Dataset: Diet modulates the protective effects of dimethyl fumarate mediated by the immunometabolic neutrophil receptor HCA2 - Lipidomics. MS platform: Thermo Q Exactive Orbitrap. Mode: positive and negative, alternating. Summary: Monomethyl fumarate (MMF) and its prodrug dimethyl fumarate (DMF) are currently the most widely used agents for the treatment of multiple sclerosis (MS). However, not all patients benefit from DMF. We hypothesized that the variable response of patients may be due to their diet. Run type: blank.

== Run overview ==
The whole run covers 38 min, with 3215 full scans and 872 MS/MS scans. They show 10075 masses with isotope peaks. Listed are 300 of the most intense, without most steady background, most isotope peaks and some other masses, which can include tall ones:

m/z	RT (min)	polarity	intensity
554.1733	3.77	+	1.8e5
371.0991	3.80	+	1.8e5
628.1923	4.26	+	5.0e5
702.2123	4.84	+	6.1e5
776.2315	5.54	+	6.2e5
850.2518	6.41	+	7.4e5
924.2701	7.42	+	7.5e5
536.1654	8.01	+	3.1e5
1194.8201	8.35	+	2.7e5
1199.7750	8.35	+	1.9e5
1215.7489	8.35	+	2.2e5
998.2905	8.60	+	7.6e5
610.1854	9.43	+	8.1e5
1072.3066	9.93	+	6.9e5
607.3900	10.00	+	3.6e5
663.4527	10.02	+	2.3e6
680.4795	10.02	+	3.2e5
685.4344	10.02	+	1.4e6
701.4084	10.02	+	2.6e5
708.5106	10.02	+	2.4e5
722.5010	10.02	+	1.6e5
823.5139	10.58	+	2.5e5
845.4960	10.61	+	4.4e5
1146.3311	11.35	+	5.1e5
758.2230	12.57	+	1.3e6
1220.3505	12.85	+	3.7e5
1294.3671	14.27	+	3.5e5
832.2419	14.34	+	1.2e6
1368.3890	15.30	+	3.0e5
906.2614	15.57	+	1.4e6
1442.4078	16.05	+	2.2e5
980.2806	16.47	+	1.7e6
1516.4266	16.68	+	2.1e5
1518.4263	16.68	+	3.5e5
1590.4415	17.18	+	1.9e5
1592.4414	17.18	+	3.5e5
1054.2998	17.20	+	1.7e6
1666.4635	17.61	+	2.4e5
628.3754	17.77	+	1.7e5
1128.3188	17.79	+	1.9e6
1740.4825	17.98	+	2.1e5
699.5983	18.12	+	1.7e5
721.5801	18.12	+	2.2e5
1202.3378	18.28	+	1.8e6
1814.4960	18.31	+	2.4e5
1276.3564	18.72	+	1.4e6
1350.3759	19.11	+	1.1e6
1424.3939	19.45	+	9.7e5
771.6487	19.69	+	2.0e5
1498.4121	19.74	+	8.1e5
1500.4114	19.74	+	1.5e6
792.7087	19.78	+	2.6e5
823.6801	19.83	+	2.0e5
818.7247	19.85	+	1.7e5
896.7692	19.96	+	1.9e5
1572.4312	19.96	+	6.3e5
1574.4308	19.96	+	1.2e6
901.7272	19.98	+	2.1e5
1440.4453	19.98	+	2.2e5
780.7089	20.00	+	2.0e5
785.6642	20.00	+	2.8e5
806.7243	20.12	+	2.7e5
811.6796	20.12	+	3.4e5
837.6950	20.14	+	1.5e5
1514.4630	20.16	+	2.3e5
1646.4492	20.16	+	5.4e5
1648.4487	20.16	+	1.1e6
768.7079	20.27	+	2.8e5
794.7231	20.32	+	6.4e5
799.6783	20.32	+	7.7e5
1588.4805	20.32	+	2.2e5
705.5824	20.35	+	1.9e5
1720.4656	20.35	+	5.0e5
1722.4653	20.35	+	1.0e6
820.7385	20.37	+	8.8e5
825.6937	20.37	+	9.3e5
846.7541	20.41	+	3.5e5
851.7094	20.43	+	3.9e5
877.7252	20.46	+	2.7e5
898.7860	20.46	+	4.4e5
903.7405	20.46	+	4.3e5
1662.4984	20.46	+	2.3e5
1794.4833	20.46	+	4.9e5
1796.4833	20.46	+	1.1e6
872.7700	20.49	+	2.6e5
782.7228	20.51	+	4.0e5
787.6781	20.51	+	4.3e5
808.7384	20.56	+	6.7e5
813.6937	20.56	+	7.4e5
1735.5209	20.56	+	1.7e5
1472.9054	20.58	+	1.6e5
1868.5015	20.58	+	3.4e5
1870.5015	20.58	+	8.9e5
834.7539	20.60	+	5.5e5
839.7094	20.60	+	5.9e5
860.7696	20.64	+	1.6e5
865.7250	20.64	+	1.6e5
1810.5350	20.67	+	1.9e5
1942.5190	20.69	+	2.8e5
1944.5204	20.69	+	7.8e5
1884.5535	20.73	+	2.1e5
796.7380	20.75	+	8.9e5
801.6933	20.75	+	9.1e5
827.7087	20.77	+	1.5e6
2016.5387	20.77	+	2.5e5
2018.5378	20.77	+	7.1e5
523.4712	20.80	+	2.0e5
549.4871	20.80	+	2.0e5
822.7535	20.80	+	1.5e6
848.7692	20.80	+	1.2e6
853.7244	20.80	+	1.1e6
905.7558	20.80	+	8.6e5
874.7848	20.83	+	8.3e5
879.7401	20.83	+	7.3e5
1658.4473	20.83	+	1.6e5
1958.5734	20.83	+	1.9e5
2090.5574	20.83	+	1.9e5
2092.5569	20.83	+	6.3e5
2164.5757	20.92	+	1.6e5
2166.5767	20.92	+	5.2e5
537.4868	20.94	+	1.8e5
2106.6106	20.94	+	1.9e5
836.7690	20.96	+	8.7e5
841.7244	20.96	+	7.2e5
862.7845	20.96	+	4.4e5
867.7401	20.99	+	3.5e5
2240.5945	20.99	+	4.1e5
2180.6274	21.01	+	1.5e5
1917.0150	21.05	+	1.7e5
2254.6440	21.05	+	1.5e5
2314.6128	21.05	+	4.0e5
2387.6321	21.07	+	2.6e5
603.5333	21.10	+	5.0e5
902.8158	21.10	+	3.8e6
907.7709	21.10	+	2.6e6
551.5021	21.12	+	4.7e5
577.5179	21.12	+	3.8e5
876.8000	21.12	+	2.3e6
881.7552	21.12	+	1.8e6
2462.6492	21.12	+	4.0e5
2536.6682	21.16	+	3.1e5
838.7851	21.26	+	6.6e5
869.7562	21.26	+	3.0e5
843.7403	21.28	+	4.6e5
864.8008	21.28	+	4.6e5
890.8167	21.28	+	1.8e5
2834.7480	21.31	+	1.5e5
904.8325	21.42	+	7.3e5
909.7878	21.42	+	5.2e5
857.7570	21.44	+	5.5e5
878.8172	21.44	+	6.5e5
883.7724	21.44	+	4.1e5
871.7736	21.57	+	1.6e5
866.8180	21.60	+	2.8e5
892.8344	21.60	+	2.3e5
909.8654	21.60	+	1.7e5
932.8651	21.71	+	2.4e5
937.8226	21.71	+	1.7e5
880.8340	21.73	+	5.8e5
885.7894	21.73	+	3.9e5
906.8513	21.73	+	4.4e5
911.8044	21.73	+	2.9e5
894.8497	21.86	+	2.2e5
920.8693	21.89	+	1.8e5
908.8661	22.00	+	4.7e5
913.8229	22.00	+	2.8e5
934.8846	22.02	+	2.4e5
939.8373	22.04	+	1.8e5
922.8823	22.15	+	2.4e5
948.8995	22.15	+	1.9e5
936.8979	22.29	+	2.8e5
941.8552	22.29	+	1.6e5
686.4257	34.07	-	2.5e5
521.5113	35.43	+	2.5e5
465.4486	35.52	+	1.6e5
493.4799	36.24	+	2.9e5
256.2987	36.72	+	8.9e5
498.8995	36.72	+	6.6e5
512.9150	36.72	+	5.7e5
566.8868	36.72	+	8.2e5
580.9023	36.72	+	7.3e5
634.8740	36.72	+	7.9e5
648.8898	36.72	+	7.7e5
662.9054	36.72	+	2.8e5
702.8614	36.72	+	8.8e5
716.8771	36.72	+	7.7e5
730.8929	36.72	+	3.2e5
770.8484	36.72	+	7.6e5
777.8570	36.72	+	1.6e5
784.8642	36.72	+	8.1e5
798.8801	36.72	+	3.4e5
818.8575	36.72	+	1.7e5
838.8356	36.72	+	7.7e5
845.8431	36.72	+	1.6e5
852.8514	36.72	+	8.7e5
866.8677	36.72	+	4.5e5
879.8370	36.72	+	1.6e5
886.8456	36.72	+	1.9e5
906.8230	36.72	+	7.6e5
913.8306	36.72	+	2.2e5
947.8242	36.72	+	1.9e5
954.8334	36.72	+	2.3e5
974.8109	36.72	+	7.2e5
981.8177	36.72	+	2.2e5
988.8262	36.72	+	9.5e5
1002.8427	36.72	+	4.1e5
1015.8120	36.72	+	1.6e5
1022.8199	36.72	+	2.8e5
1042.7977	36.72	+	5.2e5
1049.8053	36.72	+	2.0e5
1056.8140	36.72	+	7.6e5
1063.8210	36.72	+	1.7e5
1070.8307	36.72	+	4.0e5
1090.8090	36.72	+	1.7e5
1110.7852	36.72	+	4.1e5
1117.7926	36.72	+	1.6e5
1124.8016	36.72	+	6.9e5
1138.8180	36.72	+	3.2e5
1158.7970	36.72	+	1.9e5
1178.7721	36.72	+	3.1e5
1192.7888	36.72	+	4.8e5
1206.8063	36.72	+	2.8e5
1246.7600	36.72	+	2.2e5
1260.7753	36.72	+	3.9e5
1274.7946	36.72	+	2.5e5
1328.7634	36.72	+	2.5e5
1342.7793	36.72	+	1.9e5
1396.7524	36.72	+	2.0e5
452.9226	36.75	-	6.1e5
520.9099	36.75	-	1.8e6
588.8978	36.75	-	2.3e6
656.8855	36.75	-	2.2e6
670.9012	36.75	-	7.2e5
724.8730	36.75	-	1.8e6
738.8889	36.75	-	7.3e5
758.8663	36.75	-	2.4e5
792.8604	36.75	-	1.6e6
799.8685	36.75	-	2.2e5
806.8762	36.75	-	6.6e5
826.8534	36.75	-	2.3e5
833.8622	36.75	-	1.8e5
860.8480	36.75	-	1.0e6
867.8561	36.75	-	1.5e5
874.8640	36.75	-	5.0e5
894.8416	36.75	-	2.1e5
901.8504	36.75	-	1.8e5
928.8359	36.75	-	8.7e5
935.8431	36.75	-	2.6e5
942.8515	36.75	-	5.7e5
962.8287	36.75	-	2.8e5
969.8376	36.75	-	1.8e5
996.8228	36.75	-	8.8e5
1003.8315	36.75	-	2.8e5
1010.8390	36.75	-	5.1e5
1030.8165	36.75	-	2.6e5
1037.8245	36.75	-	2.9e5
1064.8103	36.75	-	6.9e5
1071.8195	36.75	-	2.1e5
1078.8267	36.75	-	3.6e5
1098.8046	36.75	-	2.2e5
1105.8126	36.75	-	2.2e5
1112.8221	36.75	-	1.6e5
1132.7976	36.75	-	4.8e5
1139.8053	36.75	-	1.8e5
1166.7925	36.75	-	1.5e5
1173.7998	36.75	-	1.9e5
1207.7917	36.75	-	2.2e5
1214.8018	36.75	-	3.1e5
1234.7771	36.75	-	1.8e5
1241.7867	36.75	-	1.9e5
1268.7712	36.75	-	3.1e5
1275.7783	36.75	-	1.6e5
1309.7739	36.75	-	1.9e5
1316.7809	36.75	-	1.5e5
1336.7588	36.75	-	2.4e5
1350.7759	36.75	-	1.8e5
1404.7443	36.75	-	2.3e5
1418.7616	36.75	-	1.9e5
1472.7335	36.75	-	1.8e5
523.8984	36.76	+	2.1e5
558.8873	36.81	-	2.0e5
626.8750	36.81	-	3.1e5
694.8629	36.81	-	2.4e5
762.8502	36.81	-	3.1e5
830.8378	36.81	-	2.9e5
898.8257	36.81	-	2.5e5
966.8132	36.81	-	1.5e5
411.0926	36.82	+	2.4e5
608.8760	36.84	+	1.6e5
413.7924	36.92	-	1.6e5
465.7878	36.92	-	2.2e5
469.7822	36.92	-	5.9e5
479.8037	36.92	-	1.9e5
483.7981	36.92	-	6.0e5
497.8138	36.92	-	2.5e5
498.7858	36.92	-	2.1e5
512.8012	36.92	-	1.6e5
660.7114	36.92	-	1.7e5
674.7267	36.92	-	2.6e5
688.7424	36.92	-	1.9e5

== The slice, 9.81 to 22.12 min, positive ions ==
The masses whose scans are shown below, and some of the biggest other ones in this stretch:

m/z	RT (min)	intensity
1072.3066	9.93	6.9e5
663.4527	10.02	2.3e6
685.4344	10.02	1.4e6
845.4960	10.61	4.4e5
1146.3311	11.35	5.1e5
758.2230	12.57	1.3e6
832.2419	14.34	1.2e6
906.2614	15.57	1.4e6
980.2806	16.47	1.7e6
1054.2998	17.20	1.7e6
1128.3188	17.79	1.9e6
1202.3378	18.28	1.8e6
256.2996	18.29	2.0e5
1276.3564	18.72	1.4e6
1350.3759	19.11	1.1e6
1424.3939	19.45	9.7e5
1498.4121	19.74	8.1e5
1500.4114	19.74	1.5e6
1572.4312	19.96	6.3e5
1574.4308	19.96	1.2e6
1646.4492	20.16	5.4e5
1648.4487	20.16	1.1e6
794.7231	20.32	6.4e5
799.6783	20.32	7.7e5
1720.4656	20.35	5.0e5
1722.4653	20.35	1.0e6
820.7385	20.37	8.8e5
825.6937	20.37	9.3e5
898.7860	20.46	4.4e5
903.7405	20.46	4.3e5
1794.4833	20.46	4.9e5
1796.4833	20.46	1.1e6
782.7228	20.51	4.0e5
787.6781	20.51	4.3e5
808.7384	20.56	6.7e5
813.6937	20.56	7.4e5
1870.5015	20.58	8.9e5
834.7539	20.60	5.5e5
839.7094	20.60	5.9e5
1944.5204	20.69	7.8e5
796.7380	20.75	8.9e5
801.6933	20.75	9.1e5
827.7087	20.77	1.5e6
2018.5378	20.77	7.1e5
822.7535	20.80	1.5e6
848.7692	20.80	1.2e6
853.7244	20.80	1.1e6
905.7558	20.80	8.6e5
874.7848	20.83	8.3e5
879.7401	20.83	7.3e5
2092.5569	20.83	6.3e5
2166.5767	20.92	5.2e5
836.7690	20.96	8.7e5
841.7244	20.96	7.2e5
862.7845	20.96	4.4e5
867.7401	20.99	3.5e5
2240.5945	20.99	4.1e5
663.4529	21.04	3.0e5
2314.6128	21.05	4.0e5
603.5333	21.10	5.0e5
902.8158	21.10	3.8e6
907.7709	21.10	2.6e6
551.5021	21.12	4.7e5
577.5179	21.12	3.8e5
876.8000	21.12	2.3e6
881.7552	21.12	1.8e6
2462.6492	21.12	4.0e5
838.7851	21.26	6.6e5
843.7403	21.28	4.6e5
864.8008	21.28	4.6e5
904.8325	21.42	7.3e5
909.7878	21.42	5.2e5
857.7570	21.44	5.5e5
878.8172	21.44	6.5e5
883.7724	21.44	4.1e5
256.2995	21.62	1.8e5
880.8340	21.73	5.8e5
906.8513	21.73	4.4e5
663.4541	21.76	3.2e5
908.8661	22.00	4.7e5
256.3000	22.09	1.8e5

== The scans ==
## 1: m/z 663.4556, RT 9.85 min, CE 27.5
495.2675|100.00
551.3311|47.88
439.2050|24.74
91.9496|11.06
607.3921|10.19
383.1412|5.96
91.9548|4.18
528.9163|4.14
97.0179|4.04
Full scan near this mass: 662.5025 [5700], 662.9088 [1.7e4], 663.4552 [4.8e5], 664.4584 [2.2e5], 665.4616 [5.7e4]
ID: C42H63O4P, seen as [M+H]+. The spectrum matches Tris(2,4-di-tert-butylphenyl)phosphate, CC(C)(C)c1ccc(OP(=O)(Oc2ccc(C(C)(C)C)cc2C(C)(C)C)Oc2ccc(C(C)(C)C)cc2C(C)(C)C)c(C(C)(C)C)c1 (MSI level 2). (Organic acids and derivatives > Organic phosphoric acids and derivatives).
Peak formulas, by exact mass:
383.1412 C22H24O4P+
439.2050 C26H32O4P+
495.2675 C30H40O4P+
551.3311 C34H48O4P+
607.3921 C38H56O4P+ (C4H8 lost)

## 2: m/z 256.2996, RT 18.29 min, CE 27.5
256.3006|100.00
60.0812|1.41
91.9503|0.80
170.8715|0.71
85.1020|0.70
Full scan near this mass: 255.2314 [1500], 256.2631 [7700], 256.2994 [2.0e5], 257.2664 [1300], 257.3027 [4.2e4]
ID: Ion formula C17H38N+; adduct and structure open. (p = 0.92). Likely class: Organonitrogen compounds.
Peak formulas, by exact mass:
60.0812 C3H10N+
85.1020 C6H13+
256.3006 C17H38N+ (precursor)
Structure candidates for C17H38N [M]+, most likely first:
Trimethyltetradecylammonium, CCCCCCCCCCCCCC[N+](C)(C)C, p=0.41
other, p=0.59

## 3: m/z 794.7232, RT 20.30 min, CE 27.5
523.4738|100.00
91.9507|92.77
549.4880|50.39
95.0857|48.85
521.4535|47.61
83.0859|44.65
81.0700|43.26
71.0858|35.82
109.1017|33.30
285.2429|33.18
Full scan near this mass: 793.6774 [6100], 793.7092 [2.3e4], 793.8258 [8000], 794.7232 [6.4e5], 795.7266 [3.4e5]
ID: Level 3: TG 46:1 | C49H92O6 | [M+NH4]+.
Peak formulas, by exact mass:
71.0858 C5H11+
81.0700 C6H9+
83.0859 C6H11+
95.0857 C7H11+
109.1017 C8H13+
285.2429 C17H33O3+
523.4738 C33H63O4+
549.4880 C35H65O4+

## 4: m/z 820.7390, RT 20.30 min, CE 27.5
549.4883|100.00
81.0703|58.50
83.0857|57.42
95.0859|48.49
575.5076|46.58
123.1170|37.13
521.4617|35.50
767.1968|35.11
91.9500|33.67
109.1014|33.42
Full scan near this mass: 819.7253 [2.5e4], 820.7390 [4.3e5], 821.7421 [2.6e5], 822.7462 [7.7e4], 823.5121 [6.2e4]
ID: Ion formula C51H98NO6+; adduct and structure open. (p = 1.00). Likely class: Glycerolipids.
Peak formulas, by exact mass:
81.0703 C6H9+
83.0857 C6H11+
95.0859 C7H11+
109.1014 C8H13+
123.1170 C9H15+
521.4617 C33H61O4+
549.4883 C35H65O4+
575.5076 C37H67O4+

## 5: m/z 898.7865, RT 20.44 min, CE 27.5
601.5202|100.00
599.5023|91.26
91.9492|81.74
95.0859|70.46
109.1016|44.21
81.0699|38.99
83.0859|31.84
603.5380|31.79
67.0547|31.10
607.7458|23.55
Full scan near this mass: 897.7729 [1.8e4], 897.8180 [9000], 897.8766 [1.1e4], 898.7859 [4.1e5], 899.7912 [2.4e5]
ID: [M+NH4]+ of TG 54:5, C57H100O6 (rule-based lipid annotation). Only the total of carbons and double bonds is known.
Peak formulas, by exact mass:
67.0547 C5H7+
81.0699 C6H9+
83.0859 C6H11+
95.0859 C7H11+
109.1016 C8H13+
599.5023 C39H67O4+
601.5202 C39H69O4+
603.5380 C39H71O4+

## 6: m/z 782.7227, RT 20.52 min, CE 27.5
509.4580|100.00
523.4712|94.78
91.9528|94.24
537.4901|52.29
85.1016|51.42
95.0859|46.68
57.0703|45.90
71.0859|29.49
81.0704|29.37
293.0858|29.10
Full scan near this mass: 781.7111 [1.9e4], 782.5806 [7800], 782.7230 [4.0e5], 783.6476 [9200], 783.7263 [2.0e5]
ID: Ion formula C48H96NO6+; adduct and structure open. (p = 0.97).
Peak formulas, by exact mass:
57.0703 C4H9+
71.0859 C5H11+
81.0704 C6H9+
85.1016 C6H13+
95.0859 C7H11+
509.4580 C32H61O4+
523.4712 C33H63O4+
537.4901 C34H65O4+

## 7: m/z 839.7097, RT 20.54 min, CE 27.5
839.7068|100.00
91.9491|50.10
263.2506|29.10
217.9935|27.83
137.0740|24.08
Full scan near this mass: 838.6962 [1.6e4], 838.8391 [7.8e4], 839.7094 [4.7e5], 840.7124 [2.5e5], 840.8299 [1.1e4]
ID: Ion formula C52H96NaO6+; adduct and structure open. This ion alone may not settle the call. Much of the strong signal is not assigned to this ion.

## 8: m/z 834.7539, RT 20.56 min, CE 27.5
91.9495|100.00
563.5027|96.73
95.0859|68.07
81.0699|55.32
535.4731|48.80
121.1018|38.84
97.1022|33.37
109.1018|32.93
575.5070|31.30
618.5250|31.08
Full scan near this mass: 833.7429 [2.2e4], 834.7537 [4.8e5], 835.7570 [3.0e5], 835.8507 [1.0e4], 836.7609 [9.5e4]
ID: [M+NH4]+ of TG 49:2, C52H96O6 (rule-based lipid annotation).
Peak formulas, by exact mass:
81.0699 C6H9+
95.0859 C7H11+
97.1022 C7H13+
109.1018 C8H13+
121.1018 C9H13+
535.4731 C34H63O4+
563.5027 C36H67O4+
575.5070 C37H67O4+

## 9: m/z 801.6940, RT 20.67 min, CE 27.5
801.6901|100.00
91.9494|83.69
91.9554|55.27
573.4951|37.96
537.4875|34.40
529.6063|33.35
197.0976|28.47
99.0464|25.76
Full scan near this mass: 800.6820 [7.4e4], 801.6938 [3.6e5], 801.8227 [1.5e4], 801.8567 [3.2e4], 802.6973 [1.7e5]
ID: Ion formula probably C49H94NaO6+. This ion alone may not settle the call. Much of the strong signal is not assigned to this ion.

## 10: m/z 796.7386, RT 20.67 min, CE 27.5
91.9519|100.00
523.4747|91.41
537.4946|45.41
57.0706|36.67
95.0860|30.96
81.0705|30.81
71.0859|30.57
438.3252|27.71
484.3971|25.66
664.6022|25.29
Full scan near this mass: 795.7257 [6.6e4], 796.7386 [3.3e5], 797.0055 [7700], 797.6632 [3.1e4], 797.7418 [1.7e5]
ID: Lipid: TG 46:0 (C49H94O6, [M+NH4]+).
Peak formulas, by exact mass:
57.0706 C4H9+
71.0859 C5H11+
81.0705 C6H9+
95.0860 C7H11+
523.4747 C33H63O4+

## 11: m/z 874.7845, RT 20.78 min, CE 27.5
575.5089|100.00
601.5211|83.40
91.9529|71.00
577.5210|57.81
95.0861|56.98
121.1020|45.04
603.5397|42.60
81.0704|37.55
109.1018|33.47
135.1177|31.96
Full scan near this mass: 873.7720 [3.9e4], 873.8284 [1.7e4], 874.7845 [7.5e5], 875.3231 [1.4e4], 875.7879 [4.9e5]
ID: Level 3: TG 52:3 | C55H100O6 | [M+NH4]+. Sum composition; the individual chains are not resolved.
Peak formulas, by exact mass:
81.0704 C6H9+
95.0861 C7H11+
109.1018 C8H13+
121.1020 C9H13+
135.1177 C10H15+
575.5089 C37H67O4+
577.5210 C37H69O4+
601.5211 C39H69O4+
603.5397 C39H71O4+

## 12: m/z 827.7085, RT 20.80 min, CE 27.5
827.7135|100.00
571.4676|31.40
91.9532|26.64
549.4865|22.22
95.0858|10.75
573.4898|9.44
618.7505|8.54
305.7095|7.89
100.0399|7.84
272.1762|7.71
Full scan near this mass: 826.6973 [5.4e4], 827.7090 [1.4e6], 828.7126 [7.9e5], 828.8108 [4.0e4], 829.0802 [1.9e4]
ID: Ion formula probably C51H96NaO6+.
Peak formulas, by exact mass:
95.0858 C7H11+
571.4676 C35H64NaO4+
827.7135 C51H96NaO6+ (precursor)

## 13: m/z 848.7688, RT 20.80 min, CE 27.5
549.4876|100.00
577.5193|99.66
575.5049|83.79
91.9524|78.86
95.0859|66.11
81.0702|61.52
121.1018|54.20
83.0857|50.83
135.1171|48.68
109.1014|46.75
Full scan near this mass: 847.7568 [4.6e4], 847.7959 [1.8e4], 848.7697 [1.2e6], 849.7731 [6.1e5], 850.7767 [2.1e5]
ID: Ion formula C53H102NO6+; adduct and structure open. (p = 0.98). Likely class: Glycerolipids.
Peak formulas, by exact mass:
81.0702 C6H9+
83.0857 C6H11+
95.0859 C7H11+
109.1014 C8H13+
121.1018 C9H13+
135.1171 C10H15+
549.4876 C35H65O4+
575.5049 C37H67O4+
577.5193 C37H69O4+

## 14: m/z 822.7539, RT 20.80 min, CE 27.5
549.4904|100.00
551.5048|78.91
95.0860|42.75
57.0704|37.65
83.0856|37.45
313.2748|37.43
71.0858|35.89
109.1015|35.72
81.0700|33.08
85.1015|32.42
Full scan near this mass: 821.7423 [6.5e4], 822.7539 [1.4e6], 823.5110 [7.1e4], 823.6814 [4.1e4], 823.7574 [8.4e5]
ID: Level 3: TG 48:1 | C51H96O6 | [M+NH4]+. Only the total of carbons and double bonds is known.
Peak formulas, by exact mass:
57.0704 C4H9+
71.0858 C5H11+
81.0700 C6H9+
83.0856 C6H11+
85.1015 C6H13+
95.0860 C7H11+
109.1015 C8H13+
313.2748 C19H37O3+
549.4904 C35H65O4+
551.5048 C35H67O4+

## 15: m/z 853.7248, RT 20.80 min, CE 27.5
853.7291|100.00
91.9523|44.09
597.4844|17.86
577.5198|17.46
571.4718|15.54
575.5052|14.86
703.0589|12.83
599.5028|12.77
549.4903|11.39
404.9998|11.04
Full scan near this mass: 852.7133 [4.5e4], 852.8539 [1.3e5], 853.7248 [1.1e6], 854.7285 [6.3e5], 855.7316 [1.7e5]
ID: Ion formula C53H98NaO6+; adduct and structure open. This ion alone may not settle the call.

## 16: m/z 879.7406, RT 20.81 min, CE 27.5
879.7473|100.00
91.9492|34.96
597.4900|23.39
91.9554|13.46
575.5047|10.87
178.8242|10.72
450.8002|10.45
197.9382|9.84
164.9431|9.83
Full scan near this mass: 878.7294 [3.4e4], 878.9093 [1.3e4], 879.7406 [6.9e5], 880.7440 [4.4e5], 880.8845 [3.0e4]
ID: Appears at about the same time as scan 11, and together they fit one molecule, C55H100O6, as [M+NH4]+ there and [M+Na]+ here. That would make the ion C55H100NaO6+.

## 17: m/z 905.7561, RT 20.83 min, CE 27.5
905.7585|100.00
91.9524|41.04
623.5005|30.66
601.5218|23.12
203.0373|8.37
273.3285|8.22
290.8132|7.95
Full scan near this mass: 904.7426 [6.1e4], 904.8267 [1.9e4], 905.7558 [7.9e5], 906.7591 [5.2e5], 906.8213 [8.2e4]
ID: Ion formula probably C59H101O6+. This scan alone may not settle the call.

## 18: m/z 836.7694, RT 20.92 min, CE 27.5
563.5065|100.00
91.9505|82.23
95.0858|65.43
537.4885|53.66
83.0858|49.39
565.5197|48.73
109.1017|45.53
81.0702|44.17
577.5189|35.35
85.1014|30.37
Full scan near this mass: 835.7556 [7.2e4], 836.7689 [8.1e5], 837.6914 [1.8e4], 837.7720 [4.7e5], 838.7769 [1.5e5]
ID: Lipid: TG 49:1 (C52H98O6, [M+NH4]+). Sum composition; the individual chains are not resolved.
Peak formulas, by exact mass:
81.0702 C6H9+
83.0858 C6H11+
85.1014 C6H13+
95.0858 C7H11+
109.1017 C8H13+
537.4885 C34H65O4+
563.5065 C36H67O4+
565.5197 C36H69O4+
577.5189 C37H69O4+

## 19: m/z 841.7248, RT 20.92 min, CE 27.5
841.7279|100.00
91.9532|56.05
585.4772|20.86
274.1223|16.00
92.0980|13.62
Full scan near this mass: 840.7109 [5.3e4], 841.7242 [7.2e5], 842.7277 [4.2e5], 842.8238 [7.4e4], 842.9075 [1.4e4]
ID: Elutes with scan 18, and together they fit one molecule, C52H98O6, as [M+NH4]+ there and [M+Na]+ here. That would make the ion C52H98NaO6+.

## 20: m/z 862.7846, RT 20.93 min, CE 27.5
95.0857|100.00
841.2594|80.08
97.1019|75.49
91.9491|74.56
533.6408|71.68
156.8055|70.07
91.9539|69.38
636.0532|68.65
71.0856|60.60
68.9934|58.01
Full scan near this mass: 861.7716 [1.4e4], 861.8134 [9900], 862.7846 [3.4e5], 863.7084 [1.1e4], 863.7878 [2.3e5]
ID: Ion formula probably C54H104NO6+. Much of the strong signal is not assigned to this ion.

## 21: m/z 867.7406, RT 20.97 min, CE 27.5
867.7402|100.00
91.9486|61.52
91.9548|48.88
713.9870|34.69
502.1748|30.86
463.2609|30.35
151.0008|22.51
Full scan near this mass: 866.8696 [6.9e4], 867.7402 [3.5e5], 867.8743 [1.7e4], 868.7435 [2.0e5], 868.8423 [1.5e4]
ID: Ion formula C54H100NaO6+; adduct and structure open. This ion alone may not settle the call. Much of the strong signal is not assigned to this ion.

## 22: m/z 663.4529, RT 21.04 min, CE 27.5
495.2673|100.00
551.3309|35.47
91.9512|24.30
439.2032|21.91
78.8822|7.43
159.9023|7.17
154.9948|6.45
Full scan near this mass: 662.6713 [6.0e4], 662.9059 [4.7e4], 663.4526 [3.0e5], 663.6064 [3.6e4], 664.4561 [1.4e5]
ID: [M+H]+ of C42H63O4P, probably Tris(2,4-di-tert-butylphenyl)phosphate, CC(C)(C)c1ccc(OP(=O)(Oc2ccc(C(C)(C)C)cc2C(C)(C)C)Oc2ccc(C(C)(C)C)cc2C(C)(C)C)c(C(C)(C)C)c1. (p = 0.76).
Peak formulas, by exact mass:
439.2032 C26H32O4P+
495.2673 C30H40O4P+
551.3309 C34H48O4P+
Structure candidates for C42H63O4P [M+H]+, most likely first:
Tris(2,4-di-tert-butylphenyl)phosphate, CC(C)(C)c1ccc(OP(=O)(Oc2ccc(C(C)(C)C)cc2C(C)(C)C)Oc2ccc(C(C)(C)C)cc2C(C)(C)C)c(C(C)(C)C)c1, p=0.76
tris(3,5-ditert-butylphenyl) phosphate, CC(C)(C)c1cc(OP(=O)(Oc2cc(C(C)(C)C)cc(C(C)(C)C)c2)Oc2cc(C(C)(C)C)cc(C(C)(C)C)c2)cc(C(C)(C)C)c1, p=0.04
other, p=0.20

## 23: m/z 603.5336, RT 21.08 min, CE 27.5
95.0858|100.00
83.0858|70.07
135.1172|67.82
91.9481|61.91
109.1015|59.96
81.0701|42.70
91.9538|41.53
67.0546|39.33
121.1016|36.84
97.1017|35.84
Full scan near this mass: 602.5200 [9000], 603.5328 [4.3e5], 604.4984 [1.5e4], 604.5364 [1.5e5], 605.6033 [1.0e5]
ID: C39H71O4+; most likely C39H72O5 as [M+H-H2O]+. No structure assigned. (p = 0.74).
Peak formulas, by exact mass:
67.0546 C5H7+
81.0701 C6H9+
83.0858 C6H11+
95.0858 C7H11+
97.1017 C7H13+
109.1015 C8H13+
121.1016 C9H13+
135.1172 C10H15+

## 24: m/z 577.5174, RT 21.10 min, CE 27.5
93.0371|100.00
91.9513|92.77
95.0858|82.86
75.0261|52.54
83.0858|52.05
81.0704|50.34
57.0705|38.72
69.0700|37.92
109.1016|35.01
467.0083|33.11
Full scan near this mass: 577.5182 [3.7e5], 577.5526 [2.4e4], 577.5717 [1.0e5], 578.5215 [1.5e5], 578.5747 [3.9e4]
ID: Ion formula probably C37H69O4+.

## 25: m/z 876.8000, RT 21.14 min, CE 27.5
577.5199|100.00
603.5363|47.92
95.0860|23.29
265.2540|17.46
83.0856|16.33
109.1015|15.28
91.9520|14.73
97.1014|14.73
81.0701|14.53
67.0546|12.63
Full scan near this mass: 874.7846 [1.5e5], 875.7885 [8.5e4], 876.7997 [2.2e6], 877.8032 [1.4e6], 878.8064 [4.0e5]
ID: triacylglycerol; TG 52:2; C55H102O6; [M+NH4]+. Only the total of carbons and double bonds is known.
Peak formulas, by exact mass:
67.0546 C5H7+
81.0701 C6H9+
83.0856 C6H11+
95.0860 C7H11+
97.1014 C7H13+
109.1015 C8H13+
265.2540 C18H33O+
577.5199 C37H69O4+
603.5363 C39H71O4+

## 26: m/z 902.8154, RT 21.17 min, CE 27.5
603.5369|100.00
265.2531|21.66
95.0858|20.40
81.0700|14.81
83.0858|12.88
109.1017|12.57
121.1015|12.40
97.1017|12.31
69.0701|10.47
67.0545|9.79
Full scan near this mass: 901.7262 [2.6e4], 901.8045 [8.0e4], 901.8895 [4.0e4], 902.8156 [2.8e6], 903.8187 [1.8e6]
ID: triacylglycerol; TG 54:3; C57H104O6; [M+NH4]+.
Peak formulas, by exact mass:
67.0545 C5H7+
69.0701 C5H9+
81.0700 C6H9+
83.0858 C6H11+
95.0858 C7H11+
97.1017 C7H13+
109.1017 C8H13+
121.1015 C9H13+
265.2531 C18H33O+
603.5369 C39H71O4+

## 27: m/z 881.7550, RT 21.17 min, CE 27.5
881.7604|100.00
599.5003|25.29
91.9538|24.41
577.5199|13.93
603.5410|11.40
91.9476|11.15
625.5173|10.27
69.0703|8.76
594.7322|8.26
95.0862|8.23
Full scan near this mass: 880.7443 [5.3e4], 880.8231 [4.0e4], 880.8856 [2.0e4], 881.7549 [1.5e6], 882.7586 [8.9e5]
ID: Appears at about the same time as scan 25, and the two masses fit one molecule, C55H102O6, as [M+NH4]+ there and [M+Na]+ here. That would make the ion C55H102NaO6+.
Peak formulas, by exact mass:
69.0703 C5H9+
95.0862 C7H11+
599.5003 C37H68NaO4+
603.5410 C39H71O4+
625.5173 C39H70NaO4+
881.7604 C55H102NaO6+ (precursor)

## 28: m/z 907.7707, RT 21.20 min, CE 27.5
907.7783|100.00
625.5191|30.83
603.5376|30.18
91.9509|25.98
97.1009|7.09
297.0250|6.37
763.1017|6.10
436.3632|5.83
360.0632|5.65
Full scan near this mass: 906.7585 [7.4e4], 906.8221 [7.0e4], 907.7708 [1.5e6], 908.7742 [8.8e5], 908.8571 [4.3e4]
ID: Elutes with scan 26, and together they fit one molecule, C57H104O6, as [M+NH4]+ there and [M+Na]+ here. The ion is then C57H104NaO6+.
Peak formulas, by exact mass:
97.1009 C7H13+
907.7783 C57H104NaO6+ (precursor)

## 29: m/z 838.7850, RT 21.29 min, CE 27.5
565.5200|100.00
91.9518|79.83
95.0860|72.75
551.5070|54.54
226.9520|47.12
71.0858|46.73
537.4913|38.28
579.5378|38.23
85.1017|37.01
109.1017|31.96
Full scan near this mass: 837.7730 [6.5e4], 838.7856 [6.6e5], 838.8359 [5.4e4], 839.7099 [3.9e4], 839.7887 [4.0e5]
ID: triacylglycerol; TG 49:0; C52H100O6; [M+NH4]+.
Peak formulas, by exact mass:
71.0858 C5H11+
85.1017 C6H13+
95.0860 C7H11+
109.1017 C8H13+
537.4913 C34H65O4+
551.5070 C35H67O4+
565.5200 C36H69O4+
579.5378 C37H71O4+

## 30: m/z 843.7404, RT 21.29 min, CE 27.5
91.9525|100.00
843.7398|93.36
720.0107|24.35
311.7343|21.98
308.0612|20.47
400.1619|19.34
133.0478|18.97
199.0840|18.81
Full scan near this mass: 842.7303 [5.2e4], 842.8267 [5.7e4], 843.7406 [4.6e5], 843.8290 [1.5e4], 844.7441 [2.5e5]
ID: Comes out with scan 29, and together they fit one molecule, C52H100O6, as [M+NH4]+ there and [M+Na]+ here. The ion is then C52H100NaO6+.

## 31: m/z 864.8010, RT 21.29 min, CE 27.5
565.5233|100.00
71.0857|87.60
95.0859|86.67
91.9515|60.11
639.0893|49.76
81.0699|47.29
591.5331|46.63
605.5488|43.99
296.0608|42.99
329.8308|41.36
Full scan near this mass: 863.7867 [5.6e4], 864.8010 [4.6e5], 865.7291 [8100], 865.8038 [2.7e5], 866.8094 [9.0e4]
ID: Ion formula probably C54H106NO6+.
Peak formulas, by exact mass:
71.0857 C5H11+
81.0699 C6H9+
95.0859 C7H11+
565.5233 C36H69O4+
591.5331 C38H71O4+
605.5488 C39H73O4+

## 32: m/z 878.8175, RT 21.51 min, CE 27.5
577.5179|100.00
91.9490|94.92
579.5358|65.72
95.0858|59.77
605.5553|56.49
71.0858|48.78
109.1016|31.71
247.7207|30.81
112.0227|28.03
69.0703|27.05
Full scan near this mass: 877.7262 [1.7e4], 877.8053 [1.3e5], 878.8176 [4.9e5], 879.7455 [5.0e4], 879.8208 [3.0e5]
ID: Lipid: TG 52:1 (C55H104O6, [M+NH4]+). Sum composition; the individual chains are not resolved.
Peak formulas, by exact mass:
69.0703 C5H9+
71.0858 C5H11+
95.0858 C7H11+
109.1016 C8H13+
577.5179 C37H69O4+
579.5358 C37H71O4+
605.5553 C39H73O4+

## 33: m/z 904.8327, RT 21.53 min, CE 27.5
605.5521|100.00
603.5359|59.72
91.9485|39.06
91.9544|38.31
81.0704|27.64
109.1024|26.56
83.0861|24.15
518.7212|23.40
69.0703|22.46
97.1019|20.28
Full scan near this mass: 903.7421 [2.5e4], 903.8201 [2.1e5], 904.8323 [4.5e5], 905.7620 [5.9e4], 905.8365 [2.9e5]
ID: Level 3: TG 54:2 | C57H106O6 | [M+NH4]+. Only the total of carbons and double bonds is known.
Peak formulas, by exact mass:
69.0703 C5H9+
81.0704 C6H9+
83.0861 C6H11+
97.1019 C7H13+
109.1024 C8H13+
603.5359 C39H71O4+
605.5521 C39H73O4+

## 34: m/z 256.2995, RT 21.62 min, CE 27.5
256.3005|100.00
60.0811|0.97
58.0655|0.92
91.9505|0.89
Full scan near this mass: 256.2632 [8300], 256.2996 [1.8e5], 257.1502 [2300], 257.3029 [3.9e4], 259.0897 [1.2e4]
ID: Likely Trimethyltetradecylammonium, CCCCCCCCCCCCCC[N+](C)(C)C or a close isomer (C17H38N, [M]+). (p = 0.81).
Peak formulas, by exact mass:
58.0655 C3H8N+
60.0811 C3H10N+
256.3005 C17H38N+ (precursor)
Structure candidates for C17H38N [M]+, most likely first:
Trimethyltetradecylammonium, CCCCCCCCCCCCCC[N+](C)(C)C, p=0.46
other, p=0.54

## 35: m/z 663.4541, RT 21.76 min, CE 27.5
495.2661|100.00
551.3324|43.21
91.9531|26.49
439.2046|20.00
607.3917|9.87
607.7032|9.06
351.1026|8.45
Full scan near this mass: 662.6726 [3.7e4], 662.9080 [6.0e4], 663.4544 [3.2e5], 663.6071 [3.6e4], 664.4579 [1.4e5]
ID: Likely Tris(2,4-di-tert-butylphenyl)phosphate, CC(C)(C)c1ccc(OP(=O)(Oc2ccc(C(C)(C)C)cc2C(C)(C)C)Oc2ccc(C(C)(C)C)cc2C(C)(C)C)c(C(C)(C)C)c1 or a close isomer (C42H63O4P, [M+H]+). (p = 0.74). Likely class: Organic phosphoric acids and derivatives.
Peak formulas, by exact mass:
439.2046 C26H32O4P+
495.2661 C30H40O4P+
551.3324 C34H48O4P+
607.3917 C38H56O4P+ (C4H8 lost)
Structure candidates for C42H63O4P [M+H]+, most likely first:
Tris(2,4-di-tert-butylphenyl)phosphate, CC(C)(C)c1ccc(OP(=O)(Oc2ccc(C(C)(C)C)cc2C(C)(C)C)Oc2ccc(C(C)(C)C)cc2C(C)(C)C)c(C(C)(C)C)c1, p=0.39
tris(3,5-ditert-butylphenyl) phosphate, CC(C)(C)c1cc(OP(=O)(Oc2cc(C(C)(C)C)cc(C(C)(C)C)c2)Oc2cc(C(C)(C)C)cc(C(C)(C)C)c2)cc(C(C)(C)C)c1, p=0.04
other, p=0.57

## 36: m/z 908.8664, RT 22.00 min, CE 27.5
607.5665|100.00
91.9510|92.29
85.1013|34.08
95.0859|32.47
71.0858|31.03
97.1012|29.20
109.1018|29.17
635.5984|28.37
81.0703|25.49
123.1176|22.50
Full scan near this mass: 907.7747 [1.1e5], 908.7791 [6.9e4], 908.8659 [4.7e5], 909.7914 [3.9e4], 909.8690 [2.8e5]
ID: triacylglycerol; TG 54:0; C57H110O6; [M+NH4]+.
Peak formulas, by exact mass:
71.0858 C5H11+
81.0703 C6H9+
85.1013 C6H13+
95.0859 C7H11+
97.1012 C7H13+
109.1018 C8H13+
123.1176 C9H15+
607.5665 C39H75O4+
635.5984 C41H79O4+

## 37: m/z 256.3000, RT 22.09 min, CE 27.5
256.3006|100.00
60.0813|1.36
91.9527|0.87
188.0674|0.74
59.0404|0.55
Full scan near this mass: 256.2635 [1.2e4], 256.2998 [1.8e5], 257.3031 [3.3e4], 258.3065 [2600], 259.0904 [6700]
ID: Ion formula C17H38N+; adduct and structure open.

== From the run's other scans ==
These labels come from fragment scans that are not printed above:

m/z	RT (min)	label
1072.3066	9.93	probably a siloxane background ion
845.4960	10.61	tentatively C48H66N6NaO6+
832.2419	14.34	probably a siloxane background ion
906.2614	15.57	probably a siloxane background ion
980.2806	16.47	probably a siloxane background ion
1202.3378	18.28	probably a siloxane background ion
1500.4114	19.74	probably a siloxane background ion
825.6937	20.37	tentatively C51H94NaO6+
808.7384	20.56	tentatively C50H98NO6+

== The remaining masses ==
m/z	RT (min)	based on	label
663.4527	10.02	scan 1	putatively Tris(2,4-di-tert-butylphenyl)phosphate, C42H63O4P [M+H]+, usually a lab contaminant
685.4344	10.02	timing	probably [M+Na]+ of the molecule that gives 663.4527 (putatively Tris(2,4-di-tert-butylphenyl)phosphate), usually a lab contaminant
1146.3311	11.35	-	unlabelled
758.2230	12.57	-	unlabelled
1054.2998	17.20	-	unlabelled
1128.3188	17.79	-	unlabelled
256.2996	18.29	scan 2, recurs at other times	C17H38N+ (perhaps background, or a peak's tail)
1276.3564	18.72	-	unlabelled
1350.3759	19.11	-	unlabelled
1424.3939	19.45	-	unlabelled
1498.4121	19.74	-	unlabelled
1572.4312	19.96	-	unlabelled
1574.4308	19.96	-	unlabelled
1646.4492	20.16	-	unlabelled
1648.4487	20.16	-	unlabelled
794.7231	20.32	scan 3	TG 46:1, C49H92O6 [M+NH4]+
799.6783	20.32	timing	probably [M+Na]+ of the molecule that gives 794.7231 (TG 46:1)
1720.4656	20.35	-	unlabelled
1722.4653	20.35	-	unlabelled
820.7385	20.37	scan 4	C51H98NO6+
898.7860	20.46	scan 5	TG 54:5, C57H100O6 [M+NH4]+
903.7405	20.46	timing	probably [M+Na]+ of the molecule that gives 898.7860 (TG 54:5)
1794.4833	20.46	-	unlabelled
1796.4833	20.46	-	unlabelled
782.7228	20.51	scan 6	C48H96NO6+
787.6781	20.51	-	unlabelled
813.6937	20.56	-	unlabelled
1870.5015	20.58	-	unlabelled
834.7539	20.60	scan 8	TG 49:2, C52H96O6 [M+NH4]+
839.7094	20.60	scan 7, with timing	probably [M+Na]+ of the molecule that gives 834.7539 (TG 49:2)
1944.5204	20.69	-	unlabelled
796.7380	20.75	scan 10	TG 46:0, C49H94O6 [M+NH4]+
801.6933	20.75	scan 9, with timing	probably [M+Na]+ of the molecule that gives 796.7380 (TG 46:0)
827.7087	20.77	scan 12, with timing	probably [M+Na]+ of the molecule that gives 822.7535 (TG 48:1)
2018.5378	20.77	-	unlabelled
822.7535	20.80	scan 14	TG 48:1, C51H96O6 [M+NH4]+
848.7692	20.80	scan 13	C53H102NO6+
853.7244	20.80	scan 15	probably C53H98NaO6+
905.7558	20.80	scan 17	tentatively C59H101O6+
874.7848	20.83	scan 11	TG 52:3, C55H100O6 [M+NH4]+
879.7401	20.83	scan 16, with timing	probably [M+Na]+ of the molecule that gives 874.7848 (TG 52:3)
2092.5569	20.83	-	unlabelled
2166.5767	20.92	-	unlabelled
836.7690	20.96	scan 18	TG 49:1, C52H98O6 [M+NH4]+
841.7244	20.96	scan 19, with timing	probably [M+Na]+ of the molecule that gives 836.7690 (TG 49:1)
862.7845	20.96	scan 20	tentatively C54H104NO6+ (the spectrum may be mixed)
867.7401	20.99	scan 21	probably C54H100NaO6+ (the spectrum may be mixed)
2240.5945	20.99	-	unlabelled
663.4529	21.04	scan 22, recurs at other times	likely Tris(2,4-di-tert-butylphenyl)phosphate, C42H63O4P [M+H]+, usually a lab contaminant (perhaps background, or a peak's tail)
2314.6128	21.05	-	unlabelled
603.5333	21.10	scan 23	probably C39H72O5 [M+H-H2O]+
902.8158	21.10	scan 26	TG 54:3, C57H104O6 [M+NH4]+
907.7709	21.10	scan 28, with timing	probably [M+Na]+ of the molecule that gives 902.8158 (TG 54:3)
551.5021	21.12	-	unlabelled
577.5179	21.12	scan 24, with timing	C37H69O4+, probably an in-source fragment of the molecule that gives 876.8000 (TG 52:2)
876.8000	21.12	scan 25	TG 52:2, C55H102O6 [M+NH4]+
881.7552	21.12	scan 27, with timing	probably [M+Na]+ of the molecule that gives 876.8000 (TG 52:2)
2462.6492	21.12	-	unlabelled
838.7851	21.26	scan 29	TG 49:0, C52H100O6 [M+NH4]+
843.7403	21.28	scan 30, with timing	probably [M+Na]+ of the molecule that gives 838.7851 (TG 49:0)
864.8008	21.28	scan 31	tentatively C54H106NO6+
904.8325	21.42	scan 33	TG 54:2, C57H106O6 [M+NH4]+
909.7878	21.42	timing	probably [M+Na]+ of the molecule that gives 904.8325 (TG 54:2)
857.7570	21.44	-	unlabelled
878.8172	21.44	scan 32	TG 52:1, C55H104O6 [M+NH4]+
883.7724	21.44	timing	probably [M+Na]+ of the molecule that gives 878.8172 (TG 52:1)
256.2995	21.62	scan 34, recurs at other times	likely Trimethyltetradecylammonium or an isomer, C17H38N [M]+, usually a lab contaminant (perhaps background, or a peak's tail)
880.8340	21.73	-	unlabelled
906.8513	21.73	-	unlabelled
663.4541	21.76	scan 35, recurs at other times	likely Tris(2,4-di-tert-butylphenyl)phosphate or an isomer, C42H63O4P [M+H]+, usually a lab contaminant (perhaps background, or a peak's tail)
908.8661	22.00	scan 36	TG 54:0, C57H110O6 [M+NH4]+
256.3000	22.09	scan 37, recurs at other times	probably C17H38N+ (perhaps background, or a peak's tail)

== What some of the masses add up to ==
- At 10.02 min, 2 masses probably come from one molecule, putatively Tris(2,4-di-tert-butylphenyl)phosphate (C42H63O4P), usually a lab contaminant: 663.4527 [M+H]+ and 685.4344 [M+Na]+.
- At 20.32 min, 2 masses probably come from one molecule, TG 46:1 (C49H92O6): 794.7231 [M+NH4]+ and 799.6783 [M+Na]+.
- At 20.46 min, 2 masses probably come from one molecule, TG 54:5 (C57H100O6): 898.7860 [M+NH4]+ and 903.7405 [M+Na]+.
- At 20.60 min, 2 masses probably come from one molecule, TG 49:2 (C52H96O6): 834.7539 [M+NH4]+ and 839.7094 [M+Na]+.
- At 20.75 min, 2 masses probably come from one molecule, TG 46:0 (C49H94O6): 796.7380 [M+NH4]+ and 801.6933 [M+Na]+.
- At 20.80 min, 2 masses probably come from one molecule, TG 48:1 (C51H96O6): 822.7535 [M+NH4]+ and 827.7087 [M+Na]+.
- At 20.83 min, 2 masses probably come from one molecule, TG 52:3 (C55H100O6): 874.7848 [M+NH4]+ and 879.7401 [M+Na]+.
- At 20.96 min, 2 masses probably come from one molecule, TG 49:1 (C52H98O6): 836.7690 [M+NH4]+ and 841.7244 [M+Na]+.
- At 21.10 min, 2 masses probably come from one molecule, TG 54:3 (C57H104O6): 902.8158 [M+NH4]+ and 907.7709 [M+Na]+.
- At 21.12 min, 3 masses probably come from one molecule, TG 52:2 (C55H102O6): 876.8000 [M+NH4]+, 881.7552 [M+Na]+ and 577.5179 fragment.
- At 21.26 min, 2 masses probably come from one molecule, TG 49:0 (C52H100O6): 838.7851 [M+NH4]+ and 843.7403 [M+Na]+.
- At 21.42 min, 2 masses probably come from one molecule, TG 54:2 (C57H106O6): 904.8325 [M+NH4]+ and 909.7878 [M+Na]+.
- At 21.44 min, 2 masses probably come from one molecule, TG 52:1 (C55H104O6): 878.8172 [M+NH4]+ and 883.7724 [M+Na]+.